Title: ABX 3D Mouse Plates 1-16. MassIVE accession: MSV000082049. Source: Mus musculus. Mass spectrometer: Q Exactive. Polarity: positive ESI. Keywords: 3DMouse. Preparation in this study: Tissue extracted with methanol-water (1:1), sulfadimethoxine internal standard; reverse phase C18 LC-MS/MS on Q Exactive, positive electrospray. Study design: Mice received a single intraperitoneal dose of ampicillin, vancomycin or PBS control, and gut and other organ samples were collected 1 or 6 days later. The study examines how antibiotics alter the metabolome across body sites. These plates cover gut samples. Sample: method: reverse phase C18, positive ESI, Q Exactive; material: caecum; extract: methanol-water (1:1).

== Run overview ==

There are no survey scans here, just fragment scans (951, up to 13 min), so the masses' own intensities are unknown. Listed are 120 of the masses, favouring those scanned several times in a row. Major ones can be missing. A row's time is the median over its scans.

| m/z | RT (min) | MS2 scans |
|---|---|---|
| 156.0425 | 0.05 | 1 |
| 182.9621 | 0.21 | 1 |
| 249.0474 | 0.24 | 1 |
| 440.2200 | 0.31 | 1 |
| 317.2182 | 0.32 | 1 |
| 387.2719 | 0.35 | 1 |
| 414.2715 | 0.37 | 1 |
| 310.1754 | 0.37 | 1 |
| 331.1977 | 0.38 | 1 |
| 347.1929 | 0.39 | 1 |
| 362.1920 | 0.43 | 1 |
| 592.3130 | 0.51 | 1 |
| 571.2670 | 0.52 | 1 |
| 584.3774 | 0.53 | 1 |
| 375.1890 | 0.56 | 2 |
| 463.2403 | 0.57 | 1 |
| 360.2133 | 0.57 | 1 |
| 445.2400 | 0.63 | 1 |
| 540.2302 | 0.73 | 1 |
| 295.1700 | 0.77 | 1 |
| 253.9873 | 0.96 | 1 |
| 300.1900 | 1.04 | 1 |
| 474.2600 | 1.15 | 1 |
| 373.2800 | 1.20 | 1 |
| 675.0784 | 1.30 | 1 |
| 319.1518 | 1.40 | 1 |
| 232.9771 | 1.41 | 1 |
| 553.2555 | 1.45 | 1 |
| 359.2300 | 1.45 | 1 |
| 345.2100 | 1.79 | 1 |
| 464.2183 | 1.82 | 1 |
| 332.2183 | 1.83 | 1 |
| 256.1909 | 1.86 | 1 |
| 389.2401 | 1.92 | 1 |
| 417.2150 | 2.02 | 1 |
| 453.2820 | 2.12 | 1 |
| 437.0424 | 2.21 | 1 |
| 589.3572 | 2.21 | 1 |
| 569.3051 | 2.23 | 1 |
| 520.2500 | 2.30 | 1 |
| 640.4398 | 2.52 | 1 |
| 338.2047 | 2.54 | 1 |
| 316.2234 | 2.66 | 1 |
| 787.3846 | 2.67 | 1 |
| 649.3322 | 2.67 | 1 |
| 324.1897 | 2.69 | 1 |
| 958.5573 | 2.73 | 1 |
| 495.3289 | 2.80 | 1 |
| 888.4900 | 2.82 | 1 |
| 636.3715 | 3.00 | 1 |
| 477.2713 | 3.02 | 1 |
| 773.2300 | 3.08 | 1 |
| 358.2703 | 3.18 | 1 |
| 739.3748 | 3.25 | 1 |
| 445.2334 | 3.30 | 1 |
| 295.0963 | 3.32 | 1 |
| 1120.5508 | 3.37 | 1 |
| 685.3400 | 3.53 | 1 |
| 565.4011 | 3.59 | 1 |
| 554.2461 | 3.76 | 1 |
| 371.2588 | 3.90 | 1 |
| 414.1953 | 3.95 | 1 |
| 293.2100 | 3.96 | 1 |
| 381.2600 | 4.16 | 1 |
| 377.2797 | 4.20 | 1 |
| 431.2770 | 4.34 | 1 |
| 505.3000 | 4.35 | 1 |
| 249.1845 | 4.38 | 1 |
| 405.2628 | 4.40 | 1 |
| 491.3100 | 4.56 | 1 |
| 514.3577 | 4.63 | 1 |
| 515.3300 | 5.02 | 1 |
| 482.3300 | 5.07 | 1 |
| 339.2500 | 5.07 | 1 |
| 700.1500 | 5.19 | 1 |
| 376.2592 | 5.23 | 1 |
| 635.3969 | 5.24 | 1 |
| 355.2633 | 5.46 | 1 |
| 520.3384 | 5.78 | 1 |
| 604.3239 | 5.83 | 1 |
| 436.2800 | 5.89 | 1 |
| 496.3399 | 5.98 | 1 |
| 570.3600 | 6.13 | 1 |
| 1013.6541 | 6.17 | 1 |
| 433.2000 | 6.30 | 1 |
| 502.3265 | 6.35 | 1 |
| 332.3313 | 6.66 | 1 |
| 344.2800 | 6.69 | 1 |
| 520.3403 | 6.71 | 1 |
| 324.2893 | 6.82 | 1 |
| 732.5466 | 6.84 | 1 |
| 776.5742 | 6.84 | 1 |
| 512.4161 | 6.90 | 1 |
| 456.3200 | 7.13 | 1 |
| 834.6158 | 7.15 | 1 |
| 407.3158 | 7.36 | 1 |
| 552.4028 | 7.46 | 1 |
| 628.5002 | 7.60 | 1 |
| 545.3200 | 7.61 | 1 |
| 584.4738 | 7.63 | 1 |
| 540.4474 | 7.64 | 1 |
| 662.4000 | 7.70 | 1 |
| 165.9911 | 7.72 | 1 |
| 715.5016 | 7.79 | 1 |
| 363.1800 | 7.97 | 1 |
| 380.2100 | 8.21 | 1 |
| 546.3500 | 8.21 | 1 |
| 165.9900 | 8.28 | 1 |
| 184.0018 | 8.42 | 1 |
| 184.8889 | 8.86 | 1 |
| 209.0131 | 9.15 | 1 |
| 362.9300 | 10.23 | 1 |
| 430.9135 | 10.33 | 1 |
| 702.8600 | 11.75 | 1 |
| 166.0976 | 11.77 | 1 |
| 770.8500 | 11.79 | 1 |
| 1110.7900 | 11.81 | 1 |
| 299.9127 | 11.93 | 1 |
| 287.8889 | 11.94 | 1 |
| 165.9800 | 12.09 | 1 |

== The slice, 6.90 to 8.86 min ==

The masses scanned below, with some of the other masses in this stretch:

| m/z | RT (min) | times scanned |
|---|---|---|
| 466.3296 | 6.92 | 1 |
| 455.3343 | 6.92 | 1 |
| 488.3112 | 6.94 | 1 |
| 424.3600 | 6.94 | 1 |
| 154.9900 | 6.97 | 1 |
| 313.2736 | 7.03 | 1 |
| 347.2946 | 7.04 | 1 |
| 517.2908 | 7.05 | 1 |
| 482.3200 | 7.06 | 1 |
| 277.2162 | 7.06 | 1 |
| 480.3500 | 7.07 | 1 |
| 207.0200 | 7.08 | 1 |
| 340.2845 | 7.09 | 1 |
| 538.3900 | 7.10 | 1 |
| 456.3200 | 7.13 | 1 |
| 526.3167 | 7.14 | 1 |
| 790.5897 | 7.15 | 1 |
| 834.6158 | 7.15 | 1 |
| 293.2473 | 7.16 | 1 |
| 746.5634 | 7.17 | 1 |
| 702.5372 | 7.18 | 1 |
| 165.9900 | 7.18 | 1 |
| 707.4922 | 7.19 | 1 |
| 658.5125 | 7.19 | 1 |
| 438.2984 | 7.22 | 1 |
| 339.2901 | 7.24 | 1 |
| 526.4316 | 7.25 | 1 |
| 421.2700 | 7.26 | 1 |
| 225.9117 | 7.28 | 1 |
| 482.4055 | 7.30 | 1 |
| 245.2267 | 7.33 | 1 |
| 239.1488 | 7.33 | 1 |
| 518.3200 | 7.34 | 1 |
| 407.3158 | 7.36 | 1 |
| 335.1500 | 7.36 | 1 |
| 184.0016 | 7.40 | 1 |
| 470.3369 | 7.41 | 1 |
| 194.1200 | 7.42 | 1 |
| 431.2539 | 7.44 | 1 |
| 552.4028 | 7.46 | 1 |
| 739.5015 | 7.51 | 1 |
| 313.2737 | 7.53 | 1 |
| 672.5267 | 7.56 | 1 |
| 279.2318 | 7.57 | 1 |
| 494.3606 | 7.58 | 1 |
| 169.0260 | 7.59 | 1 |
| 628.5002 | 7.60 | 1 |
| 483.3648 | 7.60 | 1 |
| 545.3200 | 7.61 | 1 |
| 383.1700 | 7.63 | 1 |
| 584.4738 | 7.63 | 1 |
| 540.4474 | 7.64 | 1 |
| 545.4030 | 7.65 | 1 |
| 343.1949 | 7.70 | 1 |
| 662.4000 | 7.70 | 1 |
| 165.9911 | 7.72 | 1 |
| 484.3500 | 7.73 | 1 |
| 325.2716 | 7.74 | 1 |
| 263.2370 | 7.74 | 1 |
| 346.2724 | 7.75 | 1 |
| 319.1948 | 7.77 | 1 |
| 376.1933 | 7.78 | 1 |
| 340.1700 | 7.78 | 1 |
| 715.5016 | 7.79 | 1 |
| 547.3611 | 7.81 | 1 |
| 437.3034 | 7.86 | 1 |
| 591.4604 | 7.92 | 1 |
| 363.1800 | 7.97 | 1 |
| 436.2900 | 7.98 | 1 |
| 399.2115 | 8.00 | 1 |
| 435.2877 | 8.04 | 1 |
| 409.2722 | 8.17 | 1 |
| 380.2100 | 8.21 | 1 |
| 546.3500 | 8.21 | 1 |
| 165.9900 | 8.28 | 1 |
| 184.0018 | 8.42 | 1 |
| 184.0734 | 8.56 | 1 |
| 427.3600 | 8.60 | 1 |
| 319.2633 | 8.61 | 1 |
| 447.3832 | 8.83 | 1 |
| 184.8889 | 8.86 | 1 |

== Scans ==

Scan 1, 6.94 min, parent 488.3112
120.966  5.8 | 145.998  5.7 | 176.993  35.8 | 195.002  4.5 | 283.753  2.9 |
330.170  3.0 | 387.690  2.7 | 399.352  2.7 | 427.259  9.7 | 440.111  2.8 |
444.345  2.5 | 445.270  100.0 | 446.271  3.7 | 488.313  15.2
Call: Probably LPE O-18:1, C23H48NO6P, as [M+Na]+. (p = 0.71).
Assigned peaks: 488.313: C23H48NNaO6P+ (precursor); 445.270: C21H43NaO6P+ loss of C2H5N; 427.259: C21H41NaO5P+ loss of C2H7NO; 195.002: C3H9NaO6P+; 176.993: C3H7NaO5P+; 145.998: C2H6NNaO3P+

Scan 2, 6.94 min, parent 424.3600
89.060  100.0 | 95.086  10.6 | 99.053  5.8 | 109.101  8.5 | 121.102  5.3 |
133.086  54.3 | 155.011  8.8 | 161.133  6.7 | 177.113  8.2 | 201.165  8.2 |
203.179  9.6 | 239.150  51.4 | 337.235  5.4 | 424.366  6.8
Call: Small ions: 161.133 C12H17+, 133.086 C6H13O3+, 121.102 C9H13+, 109.101 C8H13+, 95.086 C7H11+, 89.060 C4H9O2+. Commonly read as 133.086 (polyethylene glycol unit), 89.060 (polyethylene glycol unit), though other structures fit.

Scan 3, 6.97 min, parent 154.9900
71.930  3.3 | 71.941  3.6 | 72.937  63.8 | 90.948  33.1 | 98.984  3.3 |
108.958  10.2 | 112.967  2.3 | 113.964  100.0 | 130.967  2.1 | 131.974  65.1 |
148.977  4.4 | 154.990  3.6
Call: Reads as inorganic or metal-containing ion. (p = 0.80)

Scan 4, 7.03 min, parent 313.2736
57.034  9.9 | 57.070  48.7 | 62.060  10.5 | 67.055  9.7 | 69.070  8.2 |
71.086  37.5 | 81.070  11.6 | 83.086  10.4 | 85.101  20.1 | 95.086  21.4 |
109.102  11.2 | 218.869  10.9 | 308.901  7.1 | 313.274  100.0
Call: Probably MG 16:0, C19H38O4, as [M+H-H2O]+. (p = 0.82).
Assigned peaks: 313.274: C19H37O3+ (precursor); 109.102: C8H13+; 95.086: C7H11+; 85.101: C6H13+; 83.086: C6H11+; 81.070: C6H9+; 71.086: C5H11+; 69.070: C5H9+; 67.055: C5H7+; 57.070: C4H9+; 57.034: C3H5O+

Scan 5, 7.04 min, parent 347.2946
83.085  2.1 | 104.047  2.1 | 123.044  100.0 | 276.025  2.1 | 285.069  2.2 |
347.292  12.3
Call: Ion formula probably C23H39O2+. (p = 0.83).
Structure candidates for C23H38O2 [M+H]+, most likely first: 0.08 4-[(Z)-heptadec-10-enyl]benzene-1,2-diol, CCCCCCC=CCCCCCCCCCc1ccc(O)c(O)c1; 0.08 4-heptadec-8-enylbenzene-1,2-diol, CCCCCCCCC=CCCCCCCCc1ccc(O)c(O)c1; 0.04 CCC=CCCCCCCCCCCCCCc1ccc(O)c(O)c1 (in silico); 0.03 CCCCC=CCCCCCCCCCCCc1ccc(O)c(O)c1 (in silico); 0.77 none of these
Assigned peaks: 347.292: C23H39O2+ (precursor); 123.044: C7H7O2+

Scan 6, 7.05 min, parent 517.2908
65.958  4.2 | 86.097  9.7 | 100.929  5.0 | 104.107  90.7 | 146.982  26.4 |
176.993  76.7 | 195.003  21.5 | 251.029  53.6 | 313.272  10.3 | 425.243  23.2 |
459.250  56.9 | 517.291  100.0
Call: Small ions: 104.107 C5H14NO+, 86.097 C5H12N+. Commonly read as 104.107 (choline), though other structures fit.

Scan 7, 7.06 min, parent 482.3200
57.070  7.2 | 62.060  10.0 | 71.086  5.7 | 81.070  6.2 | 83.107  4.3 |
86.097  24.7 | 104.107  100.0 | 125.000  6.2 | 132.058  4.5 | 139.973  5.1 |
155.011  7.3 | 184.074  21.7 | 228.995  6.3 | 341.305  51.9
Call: Small ions: 104.107 C5H14NO+, 86.097 C5H12N+, 81.070 C6H9+, 71.086 C5H11+, 62.060 C2H8NO+, 57.070 C4H9+. Commonly read as 104.107 (choline), though other structures fit.

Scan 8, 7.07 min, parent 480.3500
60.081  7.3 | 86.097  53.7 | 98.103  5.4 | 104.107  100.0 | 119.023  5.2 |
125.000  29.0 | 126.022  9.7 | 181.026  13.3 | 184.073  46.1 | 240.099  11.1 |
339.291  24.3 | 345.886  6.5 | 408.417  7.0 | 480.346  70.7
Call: Small ions: 104.107 C5H14NO+, 86.097 C5H12N+, 60.081 C3H10N+. Commonly read as 104.107 (choline), though other structures fit.

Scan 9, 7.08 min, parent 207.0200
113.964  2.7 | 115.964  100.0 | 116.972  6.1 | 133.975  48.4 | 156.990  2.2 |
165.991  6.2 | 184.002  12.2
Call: Reads as inorganic or metal-containing ion. This scan alone may not settle the call. (p = 0.78)

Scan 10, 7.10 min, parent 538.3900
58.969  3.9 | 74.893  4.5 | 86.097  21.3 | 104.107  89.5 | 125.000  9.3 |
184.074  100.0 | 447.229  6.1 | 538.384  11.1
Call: Tentatively the lipid LPC 19:0 (C27H56NO7P, [M+H]+). (p = 0.56).
Assigned peaks: 538.384: C27H57NO7P+ (precursor); 184.074: C5H15NO4P+; 125.000: C2H6O4P+; 104.107: C5H14NO+; 86.097: C5H12N+

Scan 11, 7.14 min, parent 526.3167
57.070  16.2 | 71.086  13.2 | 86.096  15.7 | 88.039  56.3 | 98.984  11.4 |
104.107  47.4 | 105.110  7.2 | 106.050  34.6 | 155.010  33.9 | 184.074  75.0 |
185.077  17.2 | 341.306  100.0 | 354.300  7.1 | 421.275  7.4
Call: Tentatively the lipid LPS 18:0 (C24H48NO9P, [M+H]+). (p = 0.92).
Assigned peaks: 354.300: C21H40NO3+; 341.306: C21H41O3+; 184.074: C5H15NO4P+; 155.010: C3H8O5P+; 106.050: C3H8NO3+; 104.107: C5H14NO+; 98.984: H4O4P+; 88.039: C3H6NO2+; 86.096: C5H12N+; 71.086: C5H11+; 57.070: C4H9+

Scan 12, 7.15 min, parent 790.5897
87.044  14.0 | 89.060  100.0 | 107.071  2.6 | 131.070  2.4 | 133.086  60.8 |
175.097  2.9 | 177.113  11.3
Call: Ion formula probably C39H84NO14+. (p = 0.58).
Structure candidates for C39H80O14 [M+NH4]+, most likely first: 0.47 CCCCCCCCCCCCCOCCOCCOCCOCCOCCOCCOCCOCCOCCOCCOCCOCCOCCO; 0.53 none of these
Assigned peaks: 177.113: C8H17O4+; 133.086: C6H13O3+; 89.060: C4H9O2+; 87.044: C4H7O2+

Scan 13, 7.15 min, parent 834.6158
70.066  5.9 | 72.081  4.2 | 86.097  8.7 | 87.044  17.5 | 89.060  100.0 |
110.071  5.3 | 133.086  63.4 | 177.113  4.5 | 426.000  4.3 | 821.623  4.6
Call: [M+NH4]+ of C41H84O15; a weak lead is CCCCCCCCCCCCCOCCOCCOCCOCCOCCOCCOCCOCCOCCOCCOCCOCCOCCOCCO or something close to it. (p = 0.67).
Assigned peaks: 177.113: C8H17O4+; 133.086: C6H13O3+; 89.060: C4H9O2+; 87.044: C4H7O2+

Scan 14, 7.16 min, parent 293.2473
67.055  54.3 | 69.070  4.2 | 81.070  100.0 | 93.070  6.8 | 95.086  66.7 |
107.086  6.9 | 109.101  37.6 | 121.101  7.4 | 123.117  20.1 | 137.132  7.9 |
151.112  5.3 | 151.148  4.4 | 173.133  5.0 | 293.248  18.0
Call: Tentatively the lipid FA 18:3 methyl ester (C19H32O2, [M+H]+). (p = 0.54).
Assigned peaks: 293.248: C19H33O2+ (precursor); 151.148: C11H19+; 151.112: C10H15O+; 137.132: C10H17+; 123.117: C9H15+; 121.101: C9H13+; 109.101: C8H13+; 107.086: C8H11+; 95.086: C7H11+; 93.070: C7H9+; 81.070: C6H9+; 69.070: C5H9+; 67.055: C5H7+

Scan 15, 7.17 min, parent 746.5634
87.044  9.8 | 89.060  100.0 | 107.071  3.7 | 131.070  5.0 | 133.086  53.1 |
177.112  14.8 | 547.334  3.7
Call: Ion formula probably C37H80NO13+. (p = 0.66).
Structure candidates for C37H76O13 [M+NH4]+, most likely first: 0.16 CCCCCCCCCCCCCOCCOCCOCCOCCOCCOCCOCCOCCOCCOCCOCCOCCO; 0.06 CCCCCCCCCCCC(C)OCCOCCOCCOCCOCCOCCOCCOCCOCCOCCOCCOCCO (in silico); 0.78 none of these
Assigned peaks: 177.112: C8H17O4+; 133.086: C6H13O3+; 131.070: C6H11O3+; 89.060: C4H9O2+; 87.044: C4H7O2+

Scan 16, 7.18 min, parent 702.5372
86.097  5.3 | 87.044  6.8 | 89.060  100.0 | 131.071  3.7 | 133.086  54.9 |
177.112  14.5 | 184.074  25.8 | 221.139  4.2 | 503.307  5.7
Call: Ion C35H76NO12+, likely [M+NH4]+ of C35H72O12; structure open. (p = 0.85). Likely class: Organooxygen compounds.
Structure candidates for C35H72O12 [M+NH4]+, most likely first: 0.46 CCCCCCCCCCCCCOCCOCCOCCOCCOCCOCCOCCOCCOCCOCCOCCO; 0.04 CC(C)CCCCCCCCCCOCCOCCOCCOCCOCCOCCOCCOCCOCCOCCOCCO; 0.50 none of these
Assigned peaks: 503.307: C22H47O12+; 221.139: C10H21O5+; 177.112: C8H17O4+; 133.086: C6H13O3+; 89.060: C4H9O2+; 87.044: C4H7O2+

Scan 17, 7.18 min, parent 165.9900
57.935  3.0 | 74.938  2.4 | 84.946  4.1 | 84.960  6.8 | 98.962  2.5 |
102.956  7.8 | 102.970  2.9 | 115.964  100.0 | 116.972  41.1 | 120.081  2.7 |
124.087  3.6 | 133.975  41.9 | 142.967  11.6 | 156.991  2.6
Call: Reads as inorganic or metal-containing ion. (p = 0.80)

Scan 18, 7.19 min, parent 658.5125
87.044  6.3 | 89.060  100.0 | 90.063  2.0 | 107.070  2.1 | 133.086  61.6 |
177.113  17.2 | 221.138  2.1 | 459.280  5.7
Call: Ion C33H72NO11+, likely [M+NH4]+ of C33H68O11; structure open. (p = 0.78). Likely class: Organooxygen compounds.
Structure candidates for C33H68O11 [M+NH4]+, most likely first: 0.23 C13-Alcohol-10-ethoxylate, CCCCCCCCCCCCCOCCOCCOCCOCCOCCOCCOCCOCCOCCOCCO; 0.20 CCCCCCCCCCCC(C)OCCOCCOCCOCCOCCOCCOCCOCCOCCOCCO; 0.05 CC(C)CCCCCCCCCCOCCOCCOCCOCCOCCOCCOCCOCCOCCOCCO; 0.52 none of these
Assigned peaks: 459.280: C20H43O11+; 177.113: C8H17O4+; 133.086: C6H13O3+; 89.060: C4H9O2+; 87.044: C4H7O2+

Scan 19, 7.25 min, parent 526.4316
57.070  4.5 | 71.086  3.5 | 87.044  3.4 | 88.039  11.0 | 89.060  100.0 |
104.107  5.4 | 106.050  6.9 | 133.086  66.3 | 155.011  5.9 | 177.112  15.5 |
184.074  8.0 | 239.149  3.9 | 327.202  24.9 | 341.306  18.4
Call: Ion C27H60NO8+, likely [M+NH4]+ of C27H56O8; structure open. (p = 0.80).
Structure candidates for C27H56O8 [M+NH4]+, most likely first: 0.22 CCCCCCCCCCCCCOCCOCCOCCOCCOCCOCCOCCO; 0.06 CCCCCCCCCCCC(C)OCCOCCOCCOCCOCCOCCOCCO (in silico); 0.04 CC(C)CCCCCCCCCCOCCOCCOCCOCCOCCOCCOCCO; 0.68 none of these
Assigned peaks: 327.202: C14H31O8+; 57.070: C4H9+

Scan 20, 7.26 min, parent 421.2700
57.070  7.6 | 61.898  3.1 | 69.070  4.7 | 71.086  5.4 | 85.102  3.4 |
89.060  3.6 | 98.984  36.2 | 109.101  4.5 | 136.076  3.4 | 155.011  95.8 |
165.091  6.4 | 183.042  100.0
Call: Ion formula probably C21H42O6P+. (p = 0.58).
Assigned peaks: 183.042: C5H12O5P+; 165.091: C10H13O2+; 155.011: C3H8O5P+; 109.101: C8H13+; 98.984: H4O4P+; 71.086: C5H11+; 69.070: C5H9+; 57.070: C4H9+

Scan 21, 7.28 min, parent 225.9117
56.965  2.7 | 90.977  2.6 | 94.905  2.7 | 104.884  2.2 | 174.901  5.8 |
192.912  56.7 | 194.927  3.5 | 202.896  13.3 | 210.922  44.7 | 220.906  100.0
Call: Reads as inorganic or metal-containing ion. (p = 0.80)

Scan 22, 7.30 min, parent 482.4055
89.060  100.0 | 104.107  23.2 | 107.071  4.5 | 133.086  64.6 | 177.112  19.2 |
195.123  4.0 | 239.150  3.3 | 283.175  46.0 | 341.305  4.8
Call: Ion formula probably C25H56NO7+. (p = 0.76).
Assigned peaks: 283.175: C12H27O7+; 107.071: C4H11O3+

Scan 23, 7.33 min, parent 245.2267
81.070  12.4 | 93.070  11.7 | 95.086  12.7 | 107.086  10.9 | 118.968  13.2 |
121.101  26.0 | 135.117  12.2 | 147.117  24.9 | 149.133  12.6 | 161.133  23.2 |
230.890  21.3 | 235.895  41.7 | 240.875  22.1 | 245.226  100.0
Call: Ion formula C18H29+; adduct and structure open. (p = 0.96).
Structure candidates for C18H30O [M+H-H2O]+, most likely first: 0.14 octadeca-7,9,12,15-tetraen-6-ol, CCC=CCC=CCC=CC=CC(O)CCCCC; 0.09 octadeca-4,6,9,12-tetraen-3-ol, CCCCCC=CCC=CCC=CC=CC(O)CC; 0.77 none of these
Assigned peaks: 245.226: C18H29+ (precursor); 161.133: C12H17+ loss of C6H12; 149.133: C11H17+ loss of C7H12; 147.117: C11H15+ loss of C7H14; 135.117: C10H15+; 121.101: C9H13+; 107.086: C8H11+; 95.086: C7H11+; 93.070: C7H9+; 81.070: C6H9+

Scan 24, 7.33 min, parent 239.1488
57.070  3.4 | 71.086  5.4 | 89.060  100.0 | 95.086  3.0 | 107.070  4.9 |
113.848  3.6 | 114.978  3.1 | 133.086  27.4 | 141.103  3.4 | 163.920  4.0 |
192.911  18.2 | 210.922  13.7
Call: Likely pentaethylene glycol, OCCOCCOCCOCCOCCO (C10H22O6, [M+H]+). (p = 0.86).
Structure candidates for C10H22O6 [M+H]+, most likely first: 0.86 pentaethylene glycol, OCCOCCOCCOCCOCCO; 0.14 none of these
Assigned peaks: 133.086: C6H13O3+; 107.070: C4H11O3+; 89.060: C4H9O2+; 71.086: C5H11+

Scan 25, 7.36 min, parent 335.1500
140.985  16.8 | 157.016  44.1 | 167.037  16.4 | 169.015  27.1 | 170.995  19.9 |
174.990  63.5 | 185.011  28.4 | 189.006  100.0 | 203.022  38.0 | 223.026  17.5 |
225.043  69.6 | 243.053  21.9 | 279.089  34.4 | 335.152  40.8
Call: Reads as nickel adduct ion (NiC16H27N3O+). (p = 0.84)

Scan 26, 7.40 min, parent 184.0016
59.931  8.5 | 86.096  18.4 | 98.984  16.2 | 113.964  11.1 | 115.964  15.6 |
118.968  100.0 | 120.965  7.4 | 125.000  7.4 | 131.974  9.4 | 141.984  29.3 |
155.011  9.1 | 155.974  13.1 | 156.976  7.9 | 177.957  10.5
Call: Reads as inorganic or metal-containing ion. (p = 0.80)

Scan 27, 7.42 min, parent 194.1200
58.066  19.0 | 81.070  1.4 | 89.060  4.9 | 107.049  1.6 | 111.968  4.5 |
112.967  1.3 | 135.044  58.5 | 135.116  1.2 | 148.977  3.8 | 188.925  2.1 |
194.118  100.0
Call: Ion C11H16NO2+, likely [M+H]+ of C11H15NO2; structure open. (p = 0.86).
Structure candidates for C11H15NO2 [M+H]+, most likely first: 0.35 Butyl 4-aminobenzoate, CCCCOC(=O)c1ccc(N)cc1; 0.04 pentyl pyridine-4-carboxylate, CCCCCOC(=O)c1ccncc1; 0.61 none of these
Assigned peaks: 194.118: C11H16NO2+ (precursor); 135.044: C8H7O2+ loss of C3H9N; 58.066: C3H8N+

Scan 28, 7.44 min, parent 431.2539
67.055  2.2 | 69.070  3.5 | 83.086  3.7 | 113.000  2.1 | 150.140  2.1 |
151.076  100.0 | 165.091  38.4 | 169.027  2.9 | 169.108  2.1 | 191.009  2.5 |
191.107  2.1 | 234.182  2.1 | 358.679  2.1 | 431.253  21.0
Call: Ion formula probably C24H35N2O5+. This scan alone may not settle the call. (p = 0.85).
Assigned peaks: 431.253: C24H35N2O5+ (precursor); 165.091: C10H13O2+; 151.076: C9H11O2+

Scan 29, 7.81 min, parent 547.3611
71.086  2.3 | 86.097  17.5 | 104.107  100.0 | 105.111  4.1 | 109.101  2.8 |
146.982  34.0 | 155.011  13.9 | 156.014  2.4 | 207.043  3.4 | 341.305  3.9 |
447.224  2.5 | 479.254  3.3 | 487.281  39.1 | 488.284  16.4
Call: Small ions: 104.107 C5H14NO+, 86.097 C5H12N+. Commonly read as 104.107 (choline), 86.097 (leucine or isoleucine immonium), though other structures fit.

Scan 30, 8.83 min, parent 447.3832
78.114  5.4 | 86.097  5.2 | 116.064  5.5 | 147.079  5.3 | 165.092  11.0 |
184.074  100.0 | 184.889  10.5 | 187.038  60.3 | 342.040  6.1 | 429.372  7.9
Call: Small ions: 165.092 C10H13O2+, 86.097 C5H12N+.

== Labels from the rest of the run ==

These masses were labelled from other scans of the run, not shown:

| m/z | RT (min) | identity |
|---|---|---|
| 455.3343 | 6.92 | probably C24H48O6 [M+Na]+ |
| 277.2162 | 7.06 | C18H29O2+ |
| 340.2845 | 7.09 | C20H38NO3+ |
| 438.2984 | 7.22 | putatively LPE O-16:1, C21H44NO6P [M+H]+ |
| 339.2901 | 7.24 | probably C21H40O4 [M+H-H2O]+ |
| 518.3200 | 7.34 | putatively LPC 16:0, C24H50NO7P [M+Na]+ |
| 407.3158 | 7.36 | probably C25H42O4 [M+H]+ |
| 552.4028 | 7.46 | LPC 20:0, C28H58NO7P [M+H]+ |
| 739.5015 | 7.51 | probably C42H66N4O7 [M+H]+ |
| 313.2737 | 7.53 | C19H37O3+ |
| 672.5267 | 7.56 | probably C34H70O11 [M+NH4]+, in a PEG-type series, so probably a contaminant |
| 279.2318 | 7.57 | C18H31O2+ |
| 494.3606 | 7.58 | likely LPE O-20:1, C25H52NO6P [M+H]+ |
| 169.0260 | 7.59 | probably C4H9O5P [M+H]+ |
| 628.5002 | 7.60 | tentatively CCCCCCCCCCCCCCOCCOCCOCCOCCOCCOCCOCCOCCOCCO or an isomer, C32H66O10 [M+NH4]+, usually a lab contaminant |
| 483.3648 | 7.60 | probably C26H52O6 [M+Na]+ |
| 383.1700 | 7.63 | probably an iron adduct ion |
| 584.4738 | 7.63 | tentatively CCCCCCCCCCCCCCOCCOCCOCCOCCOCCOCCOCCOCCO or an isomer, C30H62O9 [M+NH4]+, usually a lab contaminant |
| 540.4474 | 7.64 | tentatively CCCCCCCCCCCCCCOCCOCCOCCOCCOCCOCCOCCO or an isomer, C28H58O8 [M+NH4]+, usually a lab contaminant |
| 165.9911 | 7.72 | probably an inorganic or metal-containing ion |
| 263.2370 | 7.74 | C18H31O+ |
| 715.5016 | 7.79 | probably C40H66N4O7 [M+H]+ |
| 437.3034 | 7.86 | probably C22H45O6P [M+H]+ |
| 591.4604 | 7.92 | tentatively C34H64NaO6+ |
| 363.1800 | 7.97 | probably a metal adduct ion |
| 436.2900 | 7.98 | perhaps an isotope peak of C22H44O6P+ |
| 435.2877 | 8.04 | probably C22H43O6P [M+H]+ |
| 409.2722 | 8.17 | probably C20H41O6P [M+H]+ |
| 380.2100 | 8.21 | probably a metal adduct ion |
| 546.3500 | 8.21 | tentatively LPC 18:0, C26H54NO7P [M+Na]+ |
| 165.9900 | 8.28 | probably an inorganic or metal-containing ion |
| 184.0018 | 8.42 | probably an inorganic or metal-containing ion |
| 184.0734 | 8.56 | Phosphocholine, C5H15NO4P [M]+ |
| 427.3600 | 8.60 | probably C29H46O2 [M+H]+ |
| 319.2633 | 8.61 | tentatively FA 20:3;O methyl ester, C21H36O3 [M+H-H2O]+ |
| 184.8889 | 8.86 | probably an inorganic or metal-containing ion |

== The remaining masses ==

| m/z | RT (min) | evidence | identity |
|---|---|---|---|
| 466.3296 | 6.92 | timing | probably [M+H]+ of the molecule that gives 488.3112 (likely LPE O-18:1) |
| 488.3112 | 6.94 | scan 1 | likely LPE O-18:1, C23H48NO6P [M+Na]+ |
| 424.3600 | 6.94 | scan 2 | unassigned |
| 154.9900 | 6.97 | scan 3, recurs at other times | probably an inorganic or metal-containing ion (perhaps background, or a peak's tail) |
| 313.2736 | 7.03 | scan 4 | likely MG 16:0, C19H38O4 [M+H-H2O]+ |
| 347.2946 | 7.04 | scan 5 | tentatively C23H39O2+ |
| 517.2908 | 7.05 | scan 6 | unassigned |
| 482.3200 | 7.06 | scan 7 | unassigned |
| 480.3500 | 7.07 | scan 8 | unassigned |
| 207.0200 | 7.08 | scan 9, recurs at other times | probably an inorganic or metal-containing ion (perhaps background, or a peak's tail) |
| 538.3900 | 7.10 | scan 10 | tentatively LPC 19:0, C27H56NO7P [M+H]+ |
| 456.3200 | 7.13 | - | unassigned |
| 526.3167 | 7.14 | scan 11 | tentatively LPS 18:0, C24H48NO9P [M+H]+ |
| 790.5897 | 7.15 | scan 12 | tentatively C39H84NO14+ |
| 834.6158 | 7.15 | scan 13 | tentatively CCCCCCCCCCCCCOCCOCCOCCOCCOCCOCCOCCOCCOCCOCCOCCOCCOCCOCCO or an isomer, C41H84O15 [M+NH4]+, usually a lab contaminant |
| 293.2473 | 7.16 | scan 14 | tentatively FA 18:3 methyl ester, C19H32O2 [M+H]+ |
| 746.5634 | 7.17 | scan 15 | tentatively C37H80NO13+ |
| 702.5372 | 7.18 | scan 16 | probably C35H72O12 [M+NH4]+ |
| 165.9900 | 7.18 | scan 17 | probably an inorganic or metal-containing ion |
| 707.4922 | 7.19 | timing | probably [M+Na]+ of the molecule that gives 702.5372 (C35H72O12) |
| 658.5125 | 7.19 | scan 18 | probably C33H68O11 [M+NH4]+ |
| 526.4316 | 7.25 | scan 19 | probably C27H56O8 [M+NH4]+ |
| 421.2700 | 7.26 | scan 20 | tentatively C21H42O6P+ |
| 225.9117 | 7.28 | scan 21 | probably an inorganic or metal-containing ion |
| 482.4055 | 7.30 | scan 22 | tentatively C25H56NO7+ |
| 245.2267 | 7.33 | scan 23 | C18H29+ |
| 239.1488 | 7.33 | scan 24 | likely pentaethylene glycol, C10H22O6 [M+H]+, usually a lab contaminant |
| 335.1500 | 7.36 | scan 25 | probably a nickel adduct ion |
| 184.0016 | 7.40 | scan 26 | probably an inorganic or metal-containing ion |
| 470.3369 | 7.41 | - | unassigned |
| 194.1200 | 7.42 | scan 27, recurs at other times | probably C11H15NO2 [M+H]+ (perhaps background, or a peak's tail) |
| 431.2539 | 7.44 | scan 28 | tentatively C24H35N2O5+ |
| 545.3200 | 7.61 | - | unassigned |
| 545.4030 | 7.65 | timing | probably [M+Na]+ of the molecule that gives 540.4474 (tentatively CCCCCCCCCCCCCCOCCOCCOCCOCCOCCOCCOCCO or an isomer), usually a lab contaminant |
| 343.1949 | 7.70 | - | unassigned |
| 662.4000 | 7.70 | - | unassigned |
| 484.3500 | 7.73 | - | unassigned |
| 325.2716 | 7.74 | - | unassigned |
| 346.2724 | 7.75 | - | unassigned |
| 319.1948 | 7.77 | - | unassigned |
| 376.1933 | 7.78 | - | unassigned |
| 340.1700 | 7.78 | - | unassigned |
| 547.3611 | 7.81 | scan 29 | unassigned |
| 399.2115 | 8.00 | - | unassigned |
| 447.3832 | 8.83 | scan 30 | unassigned |

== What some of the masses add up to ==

- At 6.94 min, 2 masses probably come from one molecule, likely LPE O-18:1 (C23H48NO6P): 488.3112 [M+Na]+ and 466.3296 [M+H]+.
- At 7.18 min, 2 masses probably come from one molecule, C35H72O12: 702.5372 [M+NH4]+ and 707.4922 [M+Na]+.
- At 7.64 min, 2 masses probably come from one molecule, tentatively CCCCCCCCCCCCCCOCCOCCOCCOCCOCCOCCOCCO or an isomer (C28H58O8), usually a lab contaminant: 540.4474 [M+NH4]+ and 545.4030 [M+Na]+.